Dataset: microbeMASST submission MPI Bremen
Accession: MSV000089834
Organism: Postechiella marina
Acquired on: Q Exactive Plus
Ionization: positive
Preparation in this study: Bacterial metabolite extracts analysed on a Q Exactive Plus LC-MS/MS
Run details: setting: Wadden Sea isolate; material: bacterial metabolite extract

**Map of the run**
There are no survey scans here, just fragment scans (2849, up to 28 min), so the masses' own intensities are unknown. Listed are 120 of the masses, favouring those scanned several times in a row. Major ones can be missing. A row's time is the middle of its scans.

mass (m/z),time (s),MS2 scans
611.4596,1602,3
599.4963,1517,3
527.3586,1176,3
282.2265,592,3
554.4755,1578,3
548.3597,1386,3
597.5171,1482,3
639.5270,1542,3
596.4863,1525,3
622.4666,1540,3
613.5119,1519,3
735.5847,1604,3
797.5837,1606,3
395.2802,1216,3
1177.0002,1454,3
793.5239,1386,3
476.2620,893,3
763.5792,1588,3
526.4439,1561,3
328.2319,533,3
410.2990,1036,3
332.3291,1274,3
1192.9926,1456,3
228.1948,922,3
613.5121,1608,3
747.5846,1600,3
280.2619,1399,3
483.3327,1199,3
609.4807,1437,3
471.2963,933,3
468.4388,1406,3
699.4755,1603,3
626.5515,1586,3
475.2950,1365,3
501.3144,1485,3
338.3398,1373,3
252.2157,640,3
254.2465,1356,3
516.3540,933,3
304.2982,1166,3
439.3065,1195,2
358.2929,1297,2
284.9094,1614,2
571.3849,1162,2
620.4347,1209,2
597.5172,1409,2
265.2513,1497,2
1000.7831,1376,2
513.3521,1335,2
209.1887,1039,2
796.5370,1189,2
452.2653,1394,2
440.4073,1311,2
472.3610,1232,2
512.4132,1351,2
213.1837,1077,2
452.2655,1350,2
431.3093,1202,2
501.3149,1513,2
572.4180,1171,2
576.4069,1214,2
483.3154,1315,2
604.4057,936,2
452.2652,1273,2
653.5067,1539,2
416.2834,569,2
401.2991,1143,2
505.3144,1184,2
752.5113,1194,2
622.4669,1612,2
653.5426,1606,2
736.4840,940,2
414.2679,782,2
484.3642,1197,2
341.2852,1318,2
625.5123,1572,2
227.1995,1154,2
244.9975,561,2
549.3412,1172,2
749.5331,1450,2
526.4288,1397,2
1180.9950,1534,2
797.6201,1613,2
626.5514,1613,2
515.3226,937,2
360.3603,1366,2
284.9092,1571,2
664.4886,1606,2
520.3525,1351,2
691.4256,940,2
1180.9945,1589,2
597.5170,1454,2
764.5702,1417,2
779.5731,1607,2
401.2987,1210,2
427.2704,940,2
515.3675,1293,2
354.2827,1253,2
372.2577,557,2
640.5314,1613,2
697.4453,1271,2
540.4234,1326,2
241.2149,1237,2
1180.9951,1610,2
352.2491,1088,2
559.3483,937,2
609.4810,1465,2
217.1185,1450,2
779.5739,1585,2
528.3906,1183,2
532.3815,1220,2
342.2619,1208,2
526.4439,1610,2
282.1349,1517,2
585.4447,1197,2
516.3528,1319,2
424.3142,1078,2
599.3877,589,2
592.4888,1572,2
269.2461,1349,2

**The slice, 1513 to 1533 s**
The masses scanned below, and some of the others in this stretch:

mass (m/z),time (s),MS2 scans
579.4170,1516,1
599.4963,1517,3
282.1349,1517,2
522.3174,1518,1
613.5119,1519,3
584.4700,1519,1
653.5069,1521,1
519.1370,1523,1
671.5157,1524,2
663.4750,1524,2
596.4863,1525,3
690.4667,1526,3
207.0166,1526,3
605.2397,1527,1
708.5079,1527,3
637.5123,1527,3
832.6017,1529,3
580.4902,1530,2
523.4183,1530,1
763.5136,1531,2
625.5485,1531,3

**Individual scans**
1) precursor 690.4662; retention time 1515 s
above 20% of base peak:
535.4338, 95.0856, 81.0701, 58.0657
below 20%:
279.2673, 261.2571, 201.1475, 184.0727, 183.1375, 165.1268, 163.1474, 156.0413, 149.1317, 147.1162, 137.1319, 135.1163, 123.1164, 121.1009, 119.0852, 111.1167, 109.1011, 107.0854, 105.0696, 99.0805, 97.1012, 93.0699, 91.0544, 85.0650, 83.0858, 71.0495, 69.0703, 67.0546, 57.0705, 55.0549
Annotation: Ion C36H69NO9P+, likely [M+H]+ of C36H68NO9P; structure open. (p = 0.75). Likely class: Glycerophospholipids.
Fragment ions:
  535.4338: C33H59O5+
  184.0727: C5H15NO4P+
  183.1375: C11H19O2+
  165.1268: C11H17O+
  147.1162: C11H15+
  137.1319: C10H17+
  135.1163: C10H15+
  123.1164: C9H15+
  121.1009: C9H13+
  109.1011: C8H13+
  97.1012: C7H13+
  95.0856: C7H11+
  85.0650: C5H9O+
  83.0858: C6H11+
  81.0701: C6H9+
  71.0495: C4H7O+
  69.0703: C5H9+
  67.0546: C5H7+
  58.0657: C3H8N+

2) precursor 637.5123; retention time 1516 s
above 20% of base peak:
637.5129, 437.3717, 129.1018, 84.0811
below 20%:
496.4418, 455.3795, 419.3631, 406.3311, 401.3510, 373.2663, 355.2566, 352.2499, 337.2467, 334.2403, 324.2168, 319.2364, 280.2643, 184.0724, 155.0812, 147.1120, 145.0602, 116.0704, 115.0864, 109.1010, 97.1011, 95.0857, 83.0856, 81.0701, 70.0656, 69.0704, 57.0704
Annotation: Ion C37H69N2O6+, likely [M+H]+ of C37H68N2O6; structure open. (p = 0.76).
Fragment ions:
  637.5129: C37H69N2O6+ (precursor)
  437.3717: C26H49N2O3+
  419.3631: C26H47N2O2+
  406.3311: C25H44NO3+
  401.3510: C26H45N2O+
  337.2467: C19H33N2O3+
  334.2403: C23H30N2+•
  319.2364: C19H31N2O2+
  147.1120: C6H15N2O2+
  129.1018: C6H13N2O+
  116.0704: C5H10NO2+
  115.0864: C5H11N2O+
  97.1011: C7H13+
  95.0857: C7H11+
  84.0811: C5H10N+
  83.0856: C6H11+
  81.0701: C6H9+

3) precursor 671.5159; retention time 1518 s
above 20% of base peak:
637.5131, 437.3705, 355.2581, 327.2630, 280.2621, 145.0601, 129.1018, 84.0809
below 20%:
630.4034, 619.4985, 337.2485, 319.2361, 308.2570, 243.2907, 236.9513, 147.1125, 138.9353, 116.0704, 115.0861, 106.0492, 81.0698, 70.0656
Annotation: Low-mass fragments fit 147.1125 C6H15N2O2+, 145.0601 C5H9N2O3+, 129.1018 C6H13N2O+, 116.0704 C5H10NO2+, 115.0861 C5H11N2O+, 106.0492 C3H8NO3+, 84.0809 C5H10N+, 81.0698 C6H9+, 70.0656 C4H8N+. Commonly read as 84.0809 (lysine or pipecolate immonium), though other structures fit. Formula: undetermined. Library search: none.

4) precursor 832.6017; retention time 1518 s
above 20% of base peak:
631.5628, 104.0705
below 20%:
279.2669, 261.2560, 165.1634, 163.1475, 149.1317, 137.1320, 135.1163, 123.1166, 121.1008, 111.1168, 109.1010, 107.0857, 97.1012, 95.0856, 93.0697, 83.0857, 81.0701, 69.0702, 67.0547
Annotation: Low-mass fragments fit 135.1163 C10H15+, 123.1166 C9H15+, 121.1008 C9H13+, 109.1010 C8H13+, 104.0705 C4H10NO2+, 97.1012 C7H13+, 95.0856 C7H11+, 83.0857 C6H11+, 81.0701 C6H9+, 69.0702 C5H9+, 67.0547 C5H7+. Formula: undetermined. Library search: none.

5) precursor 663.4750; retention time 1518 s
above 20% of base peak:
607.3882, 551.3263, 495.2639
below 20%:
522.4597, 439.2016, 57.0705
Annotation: Tentative composition C35H69NO8P+. The selected precursor is its M+1 isotope peak.

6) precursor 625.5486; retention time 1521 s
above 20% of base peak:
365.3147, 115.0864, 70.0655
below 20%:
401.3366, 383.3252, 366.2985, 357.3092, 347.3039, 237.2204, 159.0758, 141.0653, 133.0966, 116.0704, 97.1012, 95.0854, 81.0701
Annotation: Ion C37H73N2O5+, likely [M+H]+ of C37H72N2O5; structure open. (p = 1.00). Likely class: Carboxylic acids and derivatives.
Fragment ions:
  383.3252: C22H43N2O3+
  366.2985: C22H40NO3+
  365.3147: C22H41N2O2+
  357.3092: C20H41N2O3+
  133.0966: C5H13N2O2+
  116.0704: C5H10NO2+
  115.0864: C5H11N2O+
  70.0655: C4H8N+
Structure candidates for C37H72N2O5 [M+H]+, most likely first:
  Ornithine-containing lipid, CC(C)CCCCCCCCCCCC(=O)OC(CCCCCCCCCCCC(C)C)CC(=O)NC(CCCN)C(=O)O 0.15
  CCCCCCCCCCCCCCC(CC(=O)NC(CCCN)C(=O)O)OC(=O)CCCCCCCCCCCC(C)C (in silico) 0.06
  CCCCCCCCCCCCCCC(=O)OC(CCCCCCCCCCCCCC)CC(=O)NC(CCCN)C(=O)O (in silico) 0.03
  none of these 0.76

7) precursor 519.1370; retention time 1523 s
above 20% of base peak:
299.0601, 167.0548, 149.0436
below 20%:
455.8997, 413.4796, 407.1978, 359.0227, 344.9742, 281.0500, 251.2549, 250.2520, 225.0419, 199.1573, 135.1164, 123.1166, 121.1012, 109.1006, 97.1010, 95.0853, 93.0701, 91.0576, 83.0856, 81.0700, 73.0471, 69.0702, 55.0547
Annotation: Reads as siloxane background ion. (p = 0.95)

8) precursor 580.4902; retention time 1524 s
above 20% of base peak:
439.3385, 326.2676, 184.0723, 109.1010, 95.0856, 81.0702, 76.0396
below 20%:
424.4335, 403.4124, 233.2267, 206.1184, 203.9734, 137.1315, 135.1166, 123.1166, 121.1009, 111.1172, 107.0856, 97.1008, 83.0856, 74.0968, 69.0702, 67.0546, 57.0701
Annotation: Low-mass fragments fit 135.1166 C10H15+, 123.1166 C9H15+, 121.1009 C9H13+, 111.1172 C8H15+, 109.1010 C8H13+, 107.0856 C8H11+, 97.1008 C7H13+, 95.0856 C7H11+, 83.0856 C6H11+, 81.0702 C6H9+, 76.0396 C2H6NO2+, 74.0968 C4H12N+, 69.0702 C5H9+, 67.0546 C5H7+. Formula: undetermined. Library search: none.

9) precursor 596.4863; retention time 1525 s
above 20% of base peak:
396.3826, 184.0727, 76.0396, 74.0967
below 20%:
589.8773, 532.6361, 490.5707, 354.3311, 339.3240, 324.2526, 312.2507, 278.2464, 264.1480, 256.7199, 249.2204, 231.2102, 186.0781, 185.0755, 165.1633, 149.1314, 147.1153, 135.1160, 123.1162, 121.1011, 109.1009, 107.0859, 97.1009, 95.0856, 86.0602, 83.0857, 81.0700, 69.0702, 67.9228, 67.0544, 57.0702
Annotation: Candidate ion formulas, none certain: C35H66NO6+, score 0.83. Assuming C35H66NO6+: assigned ions: 396.3826 C25H50NO2+, 339.3240 C22H43O2+, 324.2526 C19H34NO3+, 278.2464 C18H32NO+, 249.2204 C17H29O+, 231.2102 C17H27+, 149.1314 C11H17+, 135.1160 C10H15+, 123.1162 C9H15+, 121.1011 C9H13+, 109.1009 C8H13+, 97.1009 C7H13+, 95.0856 C7H11+, 83.0857 C6H11+, 81.0700 C6H9+, 67.0544 C5H7+, 57.0702 C4H9+. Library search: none.

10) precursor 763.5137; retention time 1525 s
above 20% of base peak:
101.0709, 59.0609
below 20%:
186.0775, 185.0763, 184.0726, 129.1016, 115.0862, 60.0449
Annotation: Low-mass fragments fit 101.0709 C4H9N2O+, 60.0449 C2H6NO+, 59.0609 C2H7N2+. Formula: undetermined. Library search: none.

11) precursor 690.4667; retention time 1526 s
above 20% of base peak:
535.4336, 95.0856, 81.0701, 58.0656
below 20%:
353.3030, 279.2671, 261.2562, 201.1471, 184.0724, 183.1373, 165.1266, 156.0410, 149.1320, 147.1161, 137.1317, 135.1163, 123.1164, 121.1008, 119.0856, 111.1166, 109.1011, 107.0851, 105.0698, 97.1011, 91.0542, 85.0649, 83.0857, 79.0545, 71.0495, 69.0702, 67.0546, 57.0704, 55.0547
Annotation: Ion C36H69NO9P+, likely [M+H]+ of C36H68NO9P; structure open. (p = 0.75). Likely class: Glycerophospholipids.
Fragment ions:
  535.4336: C33H59O5+
  184.0724: C5H15NO4P+
  183.1373: C11H19O2+
  165.1266: C11H17O+
  147.1161: C11H15+
  137.1317: C10H17+
  135.1163: C10H15+
  123.1164: C9H15+
  121.1008: C9H13+
  109.1011: C8H13+
  97.1011: C7H13+
  95.0856: C7H11+
  85.0649: C5H9O+
  83.0857: C6H11+
  81.0701: C6H9+
  71.0495: C4H7O+
  69.0702: C5H9+
  67.0546: C5H7+
  58.0656: C3H8N+

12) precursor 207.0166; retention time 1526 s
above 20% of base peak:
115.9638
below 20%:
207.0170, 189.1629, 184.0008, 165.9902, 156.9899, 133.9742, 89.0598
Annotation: Reads as inorganic or metal-containing ion. (p = 0.80)

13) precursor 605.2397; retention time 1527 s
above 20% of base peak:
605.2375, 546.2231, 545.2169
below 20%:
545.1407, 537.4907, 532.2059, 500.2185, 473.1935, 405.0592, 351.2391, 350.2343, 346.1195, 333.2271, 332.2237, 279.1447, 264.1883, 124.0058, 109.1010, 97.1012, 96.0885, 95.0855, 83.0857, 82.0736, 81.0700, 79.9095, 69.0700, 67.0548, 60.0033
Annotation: Low-mass fragments fit 97.1012 C7H13+, 95.0855 C7H11+, 83.0857 C6H11+, 81.0700 C6H9+, 69.0700 C5H9+. Formula: undetermined. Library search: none.

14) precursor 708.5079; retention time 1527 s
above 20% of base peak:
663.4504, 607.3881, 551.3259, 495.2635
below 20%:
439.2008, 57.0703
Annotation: Candidate ion formulas, none certain: C44H71NO4P+, score 0.09. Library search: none.

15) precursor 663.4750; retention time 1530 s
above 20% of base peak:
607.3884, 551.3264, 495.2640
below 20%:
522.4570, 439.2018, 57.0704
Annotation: Tentative composition C35H69NO8P+. The selected precursor is its M+1 isotope peak.

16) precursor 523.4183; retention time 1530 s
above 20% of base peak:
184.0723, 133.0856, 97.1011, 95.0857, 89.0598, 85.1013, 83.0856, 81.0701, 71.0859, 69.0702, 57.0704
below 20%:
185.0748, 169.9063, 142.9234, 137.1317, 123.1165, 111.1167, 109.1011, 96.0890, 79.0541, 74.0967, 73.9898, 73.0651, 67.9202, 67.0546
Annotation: Low-mass fragments fit 137.1317 C10H17+, 133.0856 C6H13O3+, 123.1165 C9H15+, 111.1167 C8H15+, 109.1011 C8H13+, 97.1011 C7H13+, 95.0857 C7H11+, 89.0598 C4H9O2+, 85.1013 C6H13+, 83.0856 C6H11+, 81.0701 C6H9+, 73.0651 C4H9O+, 71.0859 C5H11+, 69.0702 C5H9+, 67.0546 C5H7+, 57.0704 C4H9+. Commonly read as 133.0856 (polyethylene glycol unit), 89.0598 (polyethylene glycol unit), though other structures fit. Formula: undetermined. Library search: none.

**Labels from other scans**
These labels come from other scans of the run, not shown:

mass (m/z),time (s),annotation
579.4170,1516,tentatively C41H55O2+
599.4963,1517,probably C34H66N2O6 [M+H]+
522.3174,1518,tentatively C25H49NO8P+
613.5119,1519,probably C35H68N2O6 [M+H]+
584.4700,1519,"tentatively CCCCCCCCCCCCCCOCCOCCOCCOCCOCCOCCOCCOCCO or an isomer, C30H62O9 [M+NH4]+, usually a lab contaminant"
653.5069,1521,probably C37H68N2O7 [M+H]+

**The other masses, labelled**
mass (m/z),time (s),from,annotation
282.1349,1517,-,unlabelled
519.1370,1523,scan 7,probably a siloxane background ion
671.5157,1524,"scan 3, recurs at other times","unlabelled (perhaps background, or a peak's tail)"
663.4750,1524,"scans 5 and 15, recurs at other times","perhaps an isotope peak of C35H69NO8P+ (perhaps background, or a peak's tail)"
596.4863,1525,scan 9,unlabelled
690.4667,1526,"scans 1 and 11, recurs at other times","probably C36H68NO9P [M+H]+ (perhaps background, or a peak's tail)"
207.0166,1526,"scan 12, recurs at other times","probably an inorganic or metal-containing ion (perhaps background, or a peak's tail)"
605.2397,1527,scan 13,unlabelled
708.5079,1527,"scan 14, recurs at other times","unlabelled (perhaps background, or a peak's tail)"
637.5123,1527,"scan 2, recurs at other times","probably C37H68N2O6 [M+H]+ (perhaps background, or a peak's tail)"
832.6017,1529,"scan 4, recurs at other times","unlabelled (perhaps background, or a peak's tail)"
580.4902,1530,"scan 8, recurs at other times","unlabelled (perhaps background, or a peak's tail)"
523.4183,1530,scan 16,unlabelled
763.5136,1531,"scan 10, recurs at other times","unlabelled (perhaps background, or a peak's tail)"
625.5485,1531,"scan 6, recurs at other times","probably C37H72N2O5 [M+H]+ (perhaps background, or a peak's tail)"